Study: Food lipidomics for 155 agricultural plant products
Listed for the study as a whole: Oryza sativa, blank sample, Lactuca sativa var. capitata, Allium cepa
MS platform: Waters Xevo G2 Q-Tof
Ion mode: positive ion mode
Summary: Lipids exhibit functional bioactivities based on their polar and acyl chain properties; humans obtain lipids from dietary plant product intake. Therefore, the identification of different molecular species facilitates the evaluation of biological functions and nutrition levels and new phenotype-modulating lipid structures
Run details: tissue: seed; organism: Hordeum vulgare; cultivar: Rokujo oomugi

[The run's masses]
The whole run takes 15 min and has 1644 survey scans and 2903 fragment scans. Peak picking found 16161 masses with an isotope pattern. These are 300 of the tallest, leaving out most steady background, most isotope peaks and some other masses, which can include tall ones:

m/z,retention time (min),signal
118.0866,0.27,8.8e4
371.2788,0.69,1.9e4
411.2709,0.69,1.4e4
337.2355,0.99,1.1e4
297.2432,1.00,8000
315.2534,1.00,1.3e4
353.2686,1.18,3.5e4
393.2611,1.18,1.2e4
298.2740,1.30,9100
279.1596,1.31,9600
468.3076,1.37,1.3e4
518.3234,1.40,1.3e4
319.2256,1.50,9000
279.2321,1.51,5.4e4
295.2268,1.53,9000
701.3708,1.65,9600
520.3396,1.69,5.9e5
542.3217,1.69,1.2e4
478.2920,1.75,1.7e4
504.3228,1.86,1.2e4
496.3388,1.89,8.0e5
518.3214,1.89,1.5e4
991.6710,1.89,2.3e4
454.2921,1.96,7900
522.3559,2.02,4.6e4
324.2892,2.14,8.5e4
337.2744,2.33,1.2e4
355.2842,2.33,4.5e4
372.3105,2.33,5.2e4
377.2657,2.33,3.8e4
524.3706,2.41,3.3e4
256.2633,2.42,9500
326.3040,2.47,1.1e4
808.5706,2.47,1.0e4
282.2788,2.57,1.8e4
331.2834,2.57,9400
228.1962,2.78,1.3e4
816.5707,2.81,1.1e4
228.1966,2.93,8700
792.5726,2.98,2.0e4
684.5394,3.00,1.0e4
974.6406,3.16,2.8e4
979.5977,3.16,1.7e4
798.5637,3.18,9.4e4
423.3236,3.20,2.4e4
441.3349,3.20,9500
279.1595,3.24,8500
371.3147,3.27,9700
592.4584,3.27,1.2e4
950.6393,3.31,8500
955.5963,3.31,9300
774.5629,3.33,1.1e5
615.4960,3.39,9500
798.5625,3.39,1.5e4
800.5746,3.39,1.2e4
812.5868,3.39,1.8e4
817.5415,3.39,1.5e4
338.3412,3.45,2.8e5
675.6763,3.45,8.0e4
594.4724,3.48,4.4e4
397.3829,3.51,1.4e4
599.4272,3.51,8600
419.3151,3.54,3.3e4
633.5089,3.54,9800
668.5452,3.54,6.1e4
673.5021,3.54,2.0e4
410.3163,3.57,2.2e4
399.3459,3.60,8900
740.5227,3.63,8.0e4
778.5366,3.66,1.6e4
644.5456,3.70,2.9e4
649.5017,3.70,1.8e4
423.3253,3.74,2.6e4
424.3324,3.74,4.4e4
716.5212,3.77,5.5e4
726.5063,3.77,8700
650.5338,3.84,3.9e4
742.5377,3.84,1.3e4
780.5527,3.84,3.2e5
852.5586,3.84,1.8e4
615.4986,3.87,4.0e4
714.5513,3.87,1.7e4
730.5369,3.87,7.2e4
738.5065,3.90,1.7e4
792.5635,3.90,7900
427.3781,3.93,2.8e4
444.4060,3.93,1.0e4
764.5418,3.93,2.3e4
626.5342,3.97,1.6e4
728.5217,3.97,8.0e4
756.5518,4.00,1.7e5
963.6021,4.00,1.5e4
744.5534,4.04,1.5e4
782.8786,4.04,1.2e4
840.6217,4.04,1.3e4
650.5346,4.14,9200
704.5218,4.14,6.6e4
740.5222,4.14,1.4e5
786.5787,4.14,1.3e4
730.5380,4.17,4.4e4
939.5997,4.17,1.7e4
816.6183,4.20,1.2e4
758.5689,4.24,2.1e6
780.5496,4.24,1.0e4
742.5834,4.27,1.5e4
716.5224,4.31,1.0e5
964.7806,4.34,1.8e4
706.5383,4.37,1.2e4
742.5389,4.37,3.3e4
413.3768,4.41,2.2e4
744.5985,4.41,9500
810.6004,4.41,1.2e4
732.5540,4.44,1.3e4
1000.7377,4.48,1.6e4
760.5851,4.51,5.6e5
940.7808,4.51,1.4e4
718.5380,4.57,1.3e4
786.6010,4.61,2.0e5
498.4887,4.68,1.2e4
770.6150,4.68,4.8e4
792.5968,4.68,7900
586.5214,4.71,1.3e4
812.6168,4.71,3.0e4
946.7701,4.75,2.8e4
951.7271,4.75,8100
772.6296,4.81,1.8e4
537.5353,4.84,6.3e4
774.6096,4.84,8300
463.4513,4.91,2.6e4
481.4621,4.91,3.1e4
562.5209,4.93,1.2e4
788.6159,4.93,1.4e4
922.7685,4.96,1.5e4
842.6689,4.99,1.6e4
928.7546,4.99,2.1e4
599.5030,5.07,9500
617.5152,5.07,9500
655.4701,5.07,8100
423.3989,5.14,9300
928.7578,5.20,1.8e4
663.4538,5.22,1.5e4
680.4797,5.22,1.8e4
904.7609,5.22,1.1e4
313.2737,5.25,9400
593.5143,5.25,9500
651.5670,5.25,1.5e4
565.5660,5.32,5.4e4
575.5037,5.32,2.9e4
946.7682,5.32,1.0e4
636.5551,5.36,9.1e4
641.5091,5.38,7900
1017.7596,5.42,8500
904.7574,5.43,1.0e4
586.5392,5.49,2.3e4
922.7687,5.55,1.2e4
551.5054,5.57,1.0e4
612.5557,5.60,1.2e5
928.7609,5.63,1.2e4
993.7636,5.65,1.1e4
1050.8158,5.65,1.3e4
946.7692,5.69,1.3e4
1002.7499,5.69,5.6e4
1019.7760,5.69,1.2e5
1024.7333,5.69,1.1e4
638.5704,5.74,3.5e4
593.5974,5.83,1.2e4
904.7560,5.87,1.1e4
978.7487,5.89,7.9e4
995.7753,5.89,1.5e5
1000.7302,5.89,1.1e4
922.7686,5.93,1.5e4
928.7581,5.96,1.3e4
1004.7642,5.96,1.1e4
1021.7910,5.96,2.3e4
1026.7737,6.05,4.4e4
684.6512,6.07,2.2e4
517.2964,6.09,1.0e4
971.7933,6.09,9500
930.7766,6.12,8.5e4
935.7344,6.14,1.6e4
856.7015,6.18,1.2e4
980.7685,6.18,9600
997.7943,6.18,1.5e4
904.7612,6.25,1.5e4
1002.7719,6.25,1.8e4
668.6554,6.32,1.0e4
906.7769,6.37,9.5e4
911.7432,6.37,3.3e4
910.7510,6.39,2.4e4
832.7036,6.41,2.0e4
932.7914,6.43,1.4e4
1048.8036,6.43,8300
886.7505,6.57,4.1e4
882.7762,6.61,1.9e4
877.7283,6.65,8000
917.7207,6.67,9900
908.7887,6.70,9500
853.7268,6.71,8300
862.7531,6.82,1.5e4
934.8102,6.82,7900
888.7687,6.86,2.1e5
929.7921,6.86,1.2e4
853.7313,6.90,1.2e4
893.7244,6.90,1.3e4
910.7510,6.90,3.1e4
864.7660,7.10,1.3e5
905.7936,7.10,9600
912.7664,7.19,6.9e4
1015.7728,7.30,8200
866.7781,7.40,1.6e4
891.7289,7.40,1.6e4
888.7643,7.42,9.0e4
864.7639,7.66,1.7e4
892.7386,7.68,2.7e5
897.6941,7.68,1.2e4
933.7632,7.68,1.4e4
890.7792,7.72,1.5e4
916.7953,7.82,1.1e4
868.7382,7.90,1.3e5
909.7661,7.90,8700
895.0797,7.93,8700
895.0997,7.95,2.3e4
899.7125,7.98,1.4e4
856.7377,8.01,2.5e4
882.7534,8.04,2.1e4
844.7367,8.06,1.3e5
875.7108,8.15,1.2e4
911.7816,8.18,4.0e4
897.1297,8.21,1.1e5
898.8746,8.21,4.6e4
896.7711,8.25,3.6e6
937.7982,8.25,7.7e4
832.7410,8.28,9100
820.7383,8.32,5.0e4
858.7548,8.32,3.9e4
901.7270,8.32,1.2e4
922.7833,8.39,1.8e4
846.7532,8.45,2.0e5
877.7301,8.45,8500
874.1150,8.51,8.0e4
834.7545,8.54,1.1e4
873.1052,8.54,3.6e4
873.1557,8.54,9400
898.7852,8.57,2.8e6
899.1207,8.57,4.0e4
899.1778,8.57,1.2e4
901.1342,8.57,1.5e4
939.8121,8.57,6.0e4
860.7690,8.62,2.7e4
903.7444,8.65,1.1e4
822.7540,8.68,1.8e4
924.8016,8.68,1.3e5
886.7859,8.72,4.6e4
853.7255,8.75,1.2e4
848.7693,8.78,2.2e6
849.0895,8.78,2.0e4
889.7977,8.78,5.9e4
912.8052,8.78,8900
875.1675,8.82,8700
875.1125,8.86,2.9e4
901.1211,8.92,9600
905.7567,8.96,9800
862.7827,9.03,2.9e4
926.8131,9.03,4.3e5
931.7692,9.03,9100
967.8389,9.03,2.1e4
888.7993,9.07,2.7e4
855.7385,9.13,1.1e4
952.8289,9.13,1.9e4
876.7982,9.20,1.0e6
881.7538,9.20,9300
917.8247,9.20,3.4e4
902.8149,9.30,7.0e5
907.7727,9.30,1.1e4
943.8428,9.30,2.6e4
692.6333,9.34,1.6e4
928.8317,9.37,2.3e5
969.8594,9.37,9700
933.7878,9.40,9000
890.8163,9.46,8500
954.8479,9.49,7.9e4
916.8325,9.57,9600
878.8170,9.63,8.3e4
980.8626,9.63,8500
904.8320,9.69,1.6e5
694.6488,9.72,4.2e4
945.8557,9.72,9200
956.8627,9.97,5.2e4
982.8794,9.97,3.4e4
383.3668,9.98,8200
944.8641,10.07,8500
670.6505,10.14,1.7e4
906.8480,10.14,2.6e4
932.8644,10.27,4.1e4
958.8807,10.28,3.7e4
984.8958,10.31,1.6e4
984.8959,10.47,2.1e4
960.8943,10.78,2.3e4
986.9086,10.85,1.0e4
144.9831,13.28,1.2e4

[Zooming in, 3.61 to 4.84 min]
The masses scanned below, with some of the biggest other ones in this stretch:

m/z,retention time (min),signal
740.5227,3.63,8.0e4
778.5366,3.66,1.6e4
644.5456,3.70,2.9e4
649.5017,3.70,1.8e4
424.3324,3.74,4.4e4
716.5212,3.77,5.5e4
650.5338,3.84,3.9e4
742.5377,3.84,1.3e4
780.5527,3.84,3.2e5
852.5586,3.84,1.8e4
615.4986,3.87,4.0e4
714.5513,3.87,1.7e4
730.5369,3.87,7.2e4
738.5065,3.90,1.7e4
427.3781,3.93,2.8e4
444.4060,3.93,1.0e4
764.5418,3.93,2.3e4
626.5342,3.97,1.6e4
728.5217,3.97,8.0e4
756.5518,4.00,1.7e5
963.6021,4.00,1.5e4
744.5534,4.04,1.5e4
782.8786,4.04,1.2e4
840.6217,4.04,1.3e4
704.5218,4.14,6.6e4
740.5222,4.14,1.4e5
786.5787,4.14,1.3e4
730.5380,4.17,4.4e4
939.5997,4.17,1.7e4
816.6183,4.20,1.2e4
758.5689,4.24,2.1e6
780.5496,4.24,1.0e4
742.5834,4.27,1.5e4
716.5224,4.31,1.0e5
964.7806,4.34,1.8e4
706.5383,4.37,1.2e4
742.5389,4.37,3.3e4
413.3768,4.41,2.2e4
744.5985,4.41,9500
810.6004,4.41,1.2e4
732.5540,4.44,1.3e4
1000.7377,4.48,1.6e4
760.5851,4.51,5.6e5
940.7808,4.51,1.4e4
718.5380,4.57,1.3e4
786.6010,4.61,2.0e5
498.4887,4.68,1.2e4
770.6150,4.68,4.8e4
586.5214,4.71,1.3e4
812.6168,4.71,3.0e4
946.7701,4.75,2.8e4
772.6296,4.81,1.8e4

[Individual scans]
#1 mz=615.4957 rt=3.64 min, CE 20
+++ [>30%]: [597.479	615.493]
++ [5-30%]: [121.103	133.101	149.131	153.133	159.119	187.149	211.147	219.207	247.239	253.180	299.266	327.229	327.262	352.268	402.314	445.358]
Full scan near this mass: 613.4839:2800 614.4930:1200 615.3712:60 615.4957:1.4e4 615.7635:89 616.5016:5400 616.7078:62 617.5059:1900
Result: Tentative composition C39H67O5+. This scan alone may not settle the call.

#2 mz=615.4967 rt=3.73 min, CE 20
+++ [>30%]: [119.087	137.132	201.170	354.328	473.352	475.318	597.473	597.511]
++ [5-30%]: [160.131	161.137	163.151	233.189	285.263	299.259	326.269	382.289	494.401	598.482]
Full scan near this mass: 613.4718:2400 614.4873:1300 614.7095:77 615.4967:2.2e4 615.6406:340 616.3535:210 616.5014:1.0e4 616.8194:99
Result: Tentative composition C39H67O5+.

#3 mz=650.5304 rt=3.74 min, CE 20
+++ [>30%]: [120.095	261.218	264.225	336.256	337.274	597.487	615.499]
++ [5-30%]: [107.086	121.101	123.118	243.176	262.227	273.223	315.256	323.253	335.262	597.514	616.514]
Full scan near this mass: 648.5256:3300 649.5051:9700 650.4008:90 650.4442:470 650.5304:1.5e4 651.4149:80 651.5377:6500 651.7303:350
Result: Composition C39H72NO6+; not identified further. This scan alone may not settle the call. (p = 0.94).
Peak formulas, by exact mass:
m/z 107.086 C8H11+
m/z 123.118 C9H15+
m/z 243.176 C17H23O+
m/z 273.223 C19H29O+
m/z 336.256 C20H34NO3+
m/z 337.274 C21H37O3+
m/z 597.487 C39H65O4+ loss of 2 H2O + NH3
m/z 615.499 C39H67O5+ loss of H2O + NH3

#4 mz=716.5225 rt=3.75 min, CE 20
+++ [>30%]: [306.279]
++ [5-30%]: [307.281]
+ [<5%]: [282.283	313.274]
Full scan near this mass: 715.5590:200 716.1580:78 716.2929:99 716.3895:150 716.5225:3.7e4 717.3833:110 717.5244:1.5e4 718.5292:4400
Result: Tentatively LNAPE 16:0/N-18:2, CCCCCC=CCC=CCCCCCCCC(=O)NCCOP(=O)(O)OCC(O)COC(=O)CCCCCCCCCCCCCCC or a related isomer (C39H74NO8P, [M+H]+). (p = 0.69). Likely class: Glycerophospholipids.
Peak formulas, by exact mass:
m/z 306.279 C20H36NO+
m/z 313.274 C19H37O3+

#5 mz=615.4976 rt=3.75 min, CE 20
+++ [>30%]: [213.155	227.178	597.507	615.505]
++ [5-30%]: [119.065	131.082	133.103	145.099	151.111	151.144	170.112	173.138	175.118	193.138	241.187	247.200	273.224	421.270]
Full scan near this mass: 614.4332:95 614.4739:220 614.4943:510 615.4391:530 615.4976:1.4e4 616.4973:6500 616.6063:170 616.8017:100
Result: Comes out with scan 3, which has this ion among its fragments, so it may be a piece broken off in the ion source. Without that clue: By mass alone: 173.138 C7H17N4O+.

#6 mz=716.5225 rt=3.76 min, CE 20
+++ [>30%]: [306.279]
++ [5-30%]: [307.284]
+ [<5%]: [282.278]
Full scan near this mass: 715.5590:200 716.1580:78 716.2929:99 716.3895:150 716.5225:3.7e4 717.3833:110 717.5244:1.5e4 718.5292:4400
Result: Tentatively LNAPE 16:0/N-18:2, CCCCCC=CCC=CCCCCCCCC(=O)NCCOP(=O)(O)OCC(O)COC(=O)CCCCCCCCCCCCCCC or a related isomer (C39H74NO8P, [M+H]+). (p = 0.69).
Peak formulas, by exact mass:
m/z 306.279 C20H36NO+

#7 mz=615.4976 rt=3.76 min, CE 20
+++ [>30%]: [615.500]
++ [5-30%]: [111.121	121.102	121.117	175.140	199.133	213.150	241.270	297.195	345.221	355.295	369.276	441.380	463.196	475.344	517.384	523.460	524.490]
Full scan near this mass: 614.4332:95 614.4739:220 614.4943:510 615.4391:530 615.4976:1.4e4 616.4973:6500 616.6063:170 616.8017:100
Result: Appears at about the same time as scan 3, which has this ion among its fragments, so it may be a piece formed before the scan. From this scan alone: Tentative composition C39H67O5+. This scan alone may not settle the call.

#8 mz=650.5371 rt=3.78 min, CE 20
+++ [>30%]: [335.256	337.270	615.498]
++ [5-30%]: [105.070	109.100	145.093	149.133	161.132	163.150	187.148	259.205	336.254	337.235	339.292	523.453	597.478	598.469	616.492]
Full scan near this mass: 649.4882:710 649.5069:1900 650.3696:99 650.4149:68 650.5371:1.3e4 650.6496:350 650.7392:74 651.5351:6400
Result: Composition C39H72NO6+; not identified further. This scan alone may not settle the call. (p = 0.94).
Peak formulas, by exact mass:
m/z 105.070 C8H9+
m/z 109.100 C8H13+
m/z 149.133 C11H17+
m/z 161.132 C12H17+
m/z 187.148 C14H19+
m/z 259.205 C18H27O+
m/z 335.256 C21H35O3+
m/z 336.254 C20H34NO3+
m/z 337.235 C20H33O4+
m/z 523.453 C36H59O2+
m/z 615.498 C39H67O5+ loss of H2O + NH3
m/z 616.492 C38H66NO5+

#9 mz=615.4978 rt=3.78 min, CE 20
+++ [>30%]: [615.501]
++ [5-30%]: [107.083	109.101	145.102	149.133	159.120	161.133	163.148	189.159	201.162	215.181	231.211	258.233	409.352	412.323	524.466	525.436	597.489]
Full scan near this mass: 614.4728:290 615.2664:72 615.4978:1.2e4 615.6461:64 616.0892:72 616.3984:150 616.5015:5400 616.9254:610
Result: Elutes with scan 3, which has this ion among its fragments, so it may be a piece formed before the scan. Without that clue: Tentative composition C39H67O5+.

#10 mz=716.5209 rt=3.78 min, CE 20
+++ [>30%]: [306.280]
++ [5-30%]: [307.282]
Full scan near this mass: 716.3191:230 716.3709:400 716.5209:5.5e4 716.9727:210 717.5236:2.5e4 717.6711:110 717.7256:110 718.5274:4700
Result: Tentatively LNAPE 16:0/N-18:2, CCCCCC=CCC=CCCCCCCCC(=O)NCCOP(=O)(O)OCC(O)COC(=O)CCCCCCCCCCCCCCC or a related isomer (C39H74NO8P, [M+H]+). (p = 0.68).
Peak formulas, by exact mass:
m/z 306.280 C20H36NO+

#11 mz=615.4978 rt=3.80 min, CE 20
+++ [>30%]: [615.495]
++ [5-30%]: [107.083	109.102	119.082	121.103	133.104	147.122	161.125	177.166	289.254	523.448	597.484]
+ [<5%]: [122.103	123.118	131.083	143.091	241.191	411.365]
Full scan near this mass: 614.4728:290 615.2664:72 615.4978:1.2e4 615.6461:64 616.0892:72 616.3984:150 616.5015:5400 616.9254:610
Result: Elutes with scan 3, whose fragments include this mass, so it may be a piece formed before the scan. Going by this scan only: Tentative composition C39H67O5+.

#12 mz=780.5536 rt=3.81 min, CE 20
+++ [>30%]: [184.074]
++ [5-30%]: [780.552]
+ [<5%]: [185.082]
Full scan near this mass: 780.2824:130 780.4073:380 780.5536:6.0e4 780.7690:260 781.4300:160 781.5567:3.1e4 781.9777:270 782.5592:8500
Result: Ion C44H79NO8P+, likely [M+H]+ of C44H78NO8P; structure open. (p = 0.86).
Peak formulas, by exact mass:
m/z 184.074 C5H15NO4P+
m/z 780.552 precursor

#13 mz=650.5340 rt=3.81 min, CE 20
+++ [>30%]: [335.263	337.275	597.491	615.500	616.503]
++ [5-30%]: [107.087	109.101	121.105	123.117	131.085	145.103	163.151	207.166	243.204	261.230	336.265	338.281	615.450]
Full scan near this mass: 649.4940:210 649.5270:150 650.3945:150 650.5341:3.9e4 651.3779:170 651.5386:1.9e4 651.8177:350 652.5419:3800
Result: Tentative composition C39H72NO6+. (p = 0.58).
Peak formulas, by exact mass:
m/z 107.087 C8H11+
m/z 109.101 C8H13+
m/z 123.117 C9H15+
m/z 131.085 C10H11+
m/z 145.103 C11H13+
m/z 337.275 C21H37O3+
m/z 597.491 C39H65O4+ loss of 2 H2O + NH3
m/z 615.500 C39H67O5+ loss of H2O + NH3

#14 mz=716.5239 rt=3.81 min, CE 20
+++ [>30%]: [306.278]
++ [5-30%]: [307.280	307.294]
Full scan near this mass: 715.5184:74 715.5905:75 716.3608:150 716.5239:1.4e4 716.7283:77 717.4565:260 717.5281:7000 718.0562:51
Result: Tentatively LNAPE 16:0/N-18:2, CCCCCC=CCC=CCCCCCCCC(=O)NCCOP(=O)(O)OCC(O)COC(=O)CCCCCCCCCCCCCCC or a related isomer (C39H74NO8P, [M+H]+). This scan alone may not settle the call. (p = 0.64).
Peak formulas, by exact mass:
m/z 306.278 C20H36NO+

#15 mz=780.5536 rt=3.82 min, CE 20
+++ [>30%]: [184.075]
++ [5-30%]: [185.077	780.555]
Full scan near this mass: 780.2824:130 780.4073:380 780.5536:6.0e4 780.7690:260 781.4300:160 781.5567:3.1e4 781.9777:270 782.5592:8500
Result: Ion C44H79NO8P+, likely [M+H]+ of C44H78NO8P; structure open. (p = 0.81) Likely class: Glycerophospholipids.

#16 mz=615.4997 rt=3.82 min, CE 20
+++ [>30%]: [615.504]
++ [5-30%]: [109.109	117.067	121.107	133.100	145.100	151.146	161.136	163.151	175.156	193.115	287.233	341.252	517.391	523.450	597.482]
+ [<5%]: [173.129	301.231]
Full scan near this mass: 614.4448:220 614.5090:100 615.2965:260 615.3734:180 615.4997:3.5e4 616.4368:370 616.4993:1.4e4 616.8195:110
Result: Elutes with scan 3, whose fragments include this mass, so it may be a piece broken off in the ion source. Without that clue: Tentative composition C39H67O5+. This scan alone may not settle the call.

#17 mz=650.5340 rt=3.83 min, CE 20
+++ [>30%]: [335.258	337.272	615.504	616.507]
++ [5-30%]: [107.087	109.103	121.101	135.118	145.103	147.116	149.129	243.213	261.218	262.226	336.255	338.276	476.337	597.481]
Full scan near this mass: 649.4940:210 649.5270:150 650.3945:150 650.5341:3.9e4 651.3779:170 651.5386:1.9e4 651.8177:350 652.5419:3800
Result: Tentative composition C39H72NO6+. This scan alone may not settle the call.

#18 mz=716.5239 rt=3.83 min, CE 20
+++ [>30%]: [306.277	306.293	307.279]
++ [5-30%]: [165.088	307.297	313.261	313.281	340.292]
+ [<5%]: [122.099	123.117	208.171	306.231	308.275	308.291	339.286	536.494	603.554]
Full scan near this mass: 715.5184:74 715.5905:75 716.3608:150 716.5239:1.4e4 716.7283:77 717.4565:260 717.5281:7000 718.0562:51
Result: Tentatively LNAPE 16:0/N-18:2, CCCCCC=CCC=CCCCCCCCC(=O)NCCOP(=O)(O)OCC(O)COC(=O)CCCCCCCCCCCCCCC or a related isomer (C39H74NO8P, [M+H]+). This scan alone may not settle the call. (p = 0.64).
Peak formulas, by exact mass:
m/z 208.171 C13H22NO+
m/z 306.277 C20H36NO+

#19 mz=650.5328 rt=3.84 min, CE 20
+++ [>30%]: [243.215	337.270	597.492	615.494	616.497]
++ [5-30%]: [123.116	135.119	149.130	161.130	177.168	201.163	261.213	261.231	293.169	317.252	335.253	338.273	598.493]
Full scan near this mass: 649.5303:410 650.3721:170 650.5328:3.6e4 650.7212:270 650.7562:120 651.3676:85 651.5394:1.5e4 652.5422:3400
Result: Composition C39H72NO6+; not identified further. This scan alone may not settle the call.

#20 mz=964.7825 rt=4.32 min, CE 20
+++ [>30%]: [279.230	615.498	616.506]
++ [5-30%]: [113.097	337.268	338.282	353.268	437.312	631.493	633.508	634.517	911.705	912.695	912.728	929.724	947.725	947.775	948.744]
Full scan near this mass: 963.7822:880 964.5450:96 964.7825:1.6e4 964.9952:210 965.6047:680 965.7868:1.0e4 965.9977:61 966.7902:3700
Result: Tentative composition C57H106NO10+. (p = 0.53).
Peak formulas, by exact mass:
m/z 113.097 C7H13O+
m/z 279.230 C18H31O2+
m/z 338.282 C24H36N+
m/z 353.268 C21H37O4+
m/z 437.312 C22H45O8+
m/z 615.498 C39H67O5+
m/z 631.493 C39H67O6+
m/z 633.508 C39H69O6+
m/z 912.728 C56H98NO8+
m/z 948.744 C56H102NO10+ loss of CH4

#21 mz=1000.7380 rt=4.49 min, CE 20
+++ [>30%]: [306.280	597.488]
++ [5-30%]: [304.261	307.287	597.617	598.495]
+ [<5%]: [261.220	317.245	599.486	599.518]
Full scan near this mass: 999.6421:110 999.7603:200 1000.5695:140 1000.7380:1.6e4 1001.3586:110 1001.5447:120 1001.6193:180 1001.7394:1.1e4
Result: Tentative composition C59H103NO9P+. (p = 0.71).
Structure candidates for C59H102NO9P [M+H]+, most likely first:
CCC=CCC=CCC=CCCCCCCCC(=O)OC(COC(=O)CCCCCCCC=CCC=CCCCCC)COP(=O)(O)OCCNC(=O)CCCCCCCC=CCC=CCCCCC 12%
none of these 88%
Peak formulas, by exact mass:
m/z 306.280 C20H36NO+
m/z 317.245 C21H33O2+
m/z 597.617 C39H81O3+

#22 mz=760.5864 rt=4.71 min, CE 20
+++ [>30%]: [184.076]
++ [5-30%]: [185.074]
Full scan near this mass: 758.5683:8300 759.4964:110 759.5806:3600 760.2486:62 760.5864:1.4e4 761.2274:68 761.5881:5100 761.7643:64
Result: Ion C42H83NO8P+, likely [M+H]+ of C42H82NO8P; structure open. (p = 0.96).
Peak formulas, by exact mass:
m/z 184.076 C12H10NO+

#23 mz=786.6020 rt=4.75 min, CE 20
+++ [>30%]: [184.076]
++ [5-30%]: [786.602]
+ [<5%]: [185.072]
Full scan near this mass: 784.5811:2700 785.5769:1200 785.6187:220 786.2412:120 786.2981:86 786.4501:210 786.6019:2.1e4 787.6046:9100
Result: Composition C44H85NO8P+; not identified further. (p = 0.92).
Peak formulas, by exact mass:
m/z 184.076 C12H10NO+
m/z 786.602 precursor

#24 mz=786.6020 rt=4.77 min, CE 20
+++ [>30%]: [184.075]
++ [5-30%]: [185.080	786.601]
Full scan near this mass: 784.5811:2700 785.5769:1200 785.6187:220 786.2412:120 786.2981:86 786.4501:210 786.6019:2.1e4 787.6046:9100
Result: Composition C44H85NO8P+; not identified further. (p = 1.00) Likely class: Glycerophospholipids.

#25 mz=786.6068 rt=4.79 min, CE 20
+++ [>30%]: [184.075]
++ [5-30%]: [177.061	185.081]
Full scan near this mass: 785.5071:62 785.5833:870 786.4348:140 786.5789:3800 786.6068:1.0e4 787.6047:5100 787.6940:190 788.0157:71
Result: Composition C44H85NO8P+; not identified further. (p = 0.91). Likely class: Glycerophospholipids. This scan alone may not settle the call.
Peak formulas, by exact mass:
m/z 184.075 C12H10NO+

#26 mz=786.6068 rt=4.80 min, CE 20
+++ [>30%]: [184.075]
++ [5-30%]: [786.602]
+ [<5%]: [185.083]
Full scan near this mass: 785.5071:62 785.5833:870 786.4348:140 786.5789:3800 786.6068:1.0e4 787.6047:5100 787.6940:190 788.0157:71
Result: Tentative composition C44H85NO8P+. (p = 0.86).
Peak formulas, by exact mass:
m/z 184.075 C12H10NO+
m/z 786.602 precursor

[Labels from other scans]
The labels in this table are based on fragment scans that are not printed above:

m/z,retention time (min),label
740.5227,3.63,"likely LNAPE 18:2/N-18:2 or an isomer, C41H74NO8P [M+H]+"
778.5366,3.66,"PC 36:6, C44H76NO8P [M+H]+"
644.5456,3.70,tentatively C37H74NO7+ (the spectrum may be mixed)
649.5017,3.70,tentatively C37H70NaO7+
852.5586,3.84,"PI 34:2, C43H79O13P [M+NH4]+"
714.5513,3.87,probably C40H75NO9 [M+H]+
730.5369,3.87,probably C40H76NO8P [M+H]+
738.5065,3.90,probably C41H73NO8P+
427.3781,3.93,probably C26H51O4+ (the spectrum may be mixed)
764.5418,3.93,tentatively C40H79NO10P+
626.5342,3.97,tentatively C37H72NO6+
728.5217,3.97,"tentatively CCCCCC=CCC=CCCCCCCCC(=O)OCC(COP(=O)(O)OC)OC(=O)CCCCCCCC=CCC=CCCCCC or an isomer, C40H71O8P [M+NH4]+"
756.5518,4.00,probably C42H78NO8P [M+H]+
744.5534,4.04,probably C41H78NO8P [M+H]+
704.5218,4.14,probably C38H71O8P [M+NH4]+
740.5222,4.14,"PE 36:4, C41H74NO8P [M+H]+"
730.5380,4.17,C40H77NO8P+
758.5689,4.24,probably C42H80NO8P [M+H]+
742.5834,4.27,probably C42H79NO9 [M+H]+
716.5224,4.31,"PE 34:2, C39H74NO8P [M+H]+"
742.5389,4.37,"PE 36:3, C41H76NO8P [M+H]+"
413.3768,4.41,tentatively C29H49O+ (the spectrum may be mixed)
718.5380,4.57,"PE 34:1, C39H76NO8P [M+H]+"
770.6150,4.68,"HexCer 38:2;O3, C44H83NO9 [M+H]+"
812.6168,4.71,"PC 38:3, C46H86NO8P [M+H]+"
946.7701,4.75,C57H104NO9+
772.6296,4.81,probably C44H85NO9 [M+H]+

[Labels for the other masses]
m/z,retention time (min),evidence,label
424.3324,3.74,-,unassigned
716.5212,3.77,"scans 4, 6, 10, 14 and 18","tentatively LNAPE 16:0/N-18:2 or an isomer, C39H74NO8P [M+H]+"
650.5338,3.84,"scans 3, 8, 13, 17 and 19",probably C39H72NO6+
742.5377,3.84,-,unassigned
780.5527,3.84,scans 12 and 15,probably C44H78NO8P [M+H]+
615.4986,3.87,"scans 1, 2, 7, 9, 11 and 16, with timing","C39H67O5+, probably an in-source fragment of the molecule that gives 650.5338 (C39H72NO6+)"
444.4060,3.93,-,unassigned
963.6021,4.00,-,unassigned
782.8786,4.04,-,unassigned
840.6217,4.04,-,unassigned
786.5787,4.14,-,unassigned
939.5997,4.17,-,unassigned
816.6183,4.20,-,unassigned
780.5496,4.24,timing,probably [M+Na]+ of the molecule that gives 758.5689 (C42H80NO8P)
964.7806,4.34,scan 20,tentatively C57H106NO10+
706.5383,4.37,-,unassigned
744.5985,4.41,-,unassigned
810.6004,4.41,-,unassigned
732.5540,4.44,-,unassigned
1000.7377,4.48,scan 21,tentatively C59H103NO9P+
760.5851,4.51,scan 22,probably C42H82NO8P [M+H]+
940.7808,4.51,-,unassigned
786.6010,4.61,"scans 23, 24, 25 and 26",C44H85NO8P+
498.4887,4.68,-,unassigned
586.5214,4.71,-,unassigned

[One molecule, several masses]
- At 4.24 min, 2 masses probably come from one molecule, C42H80NO8P: 758.5689 [M+H]+ and 780.5496 [M+Na]+.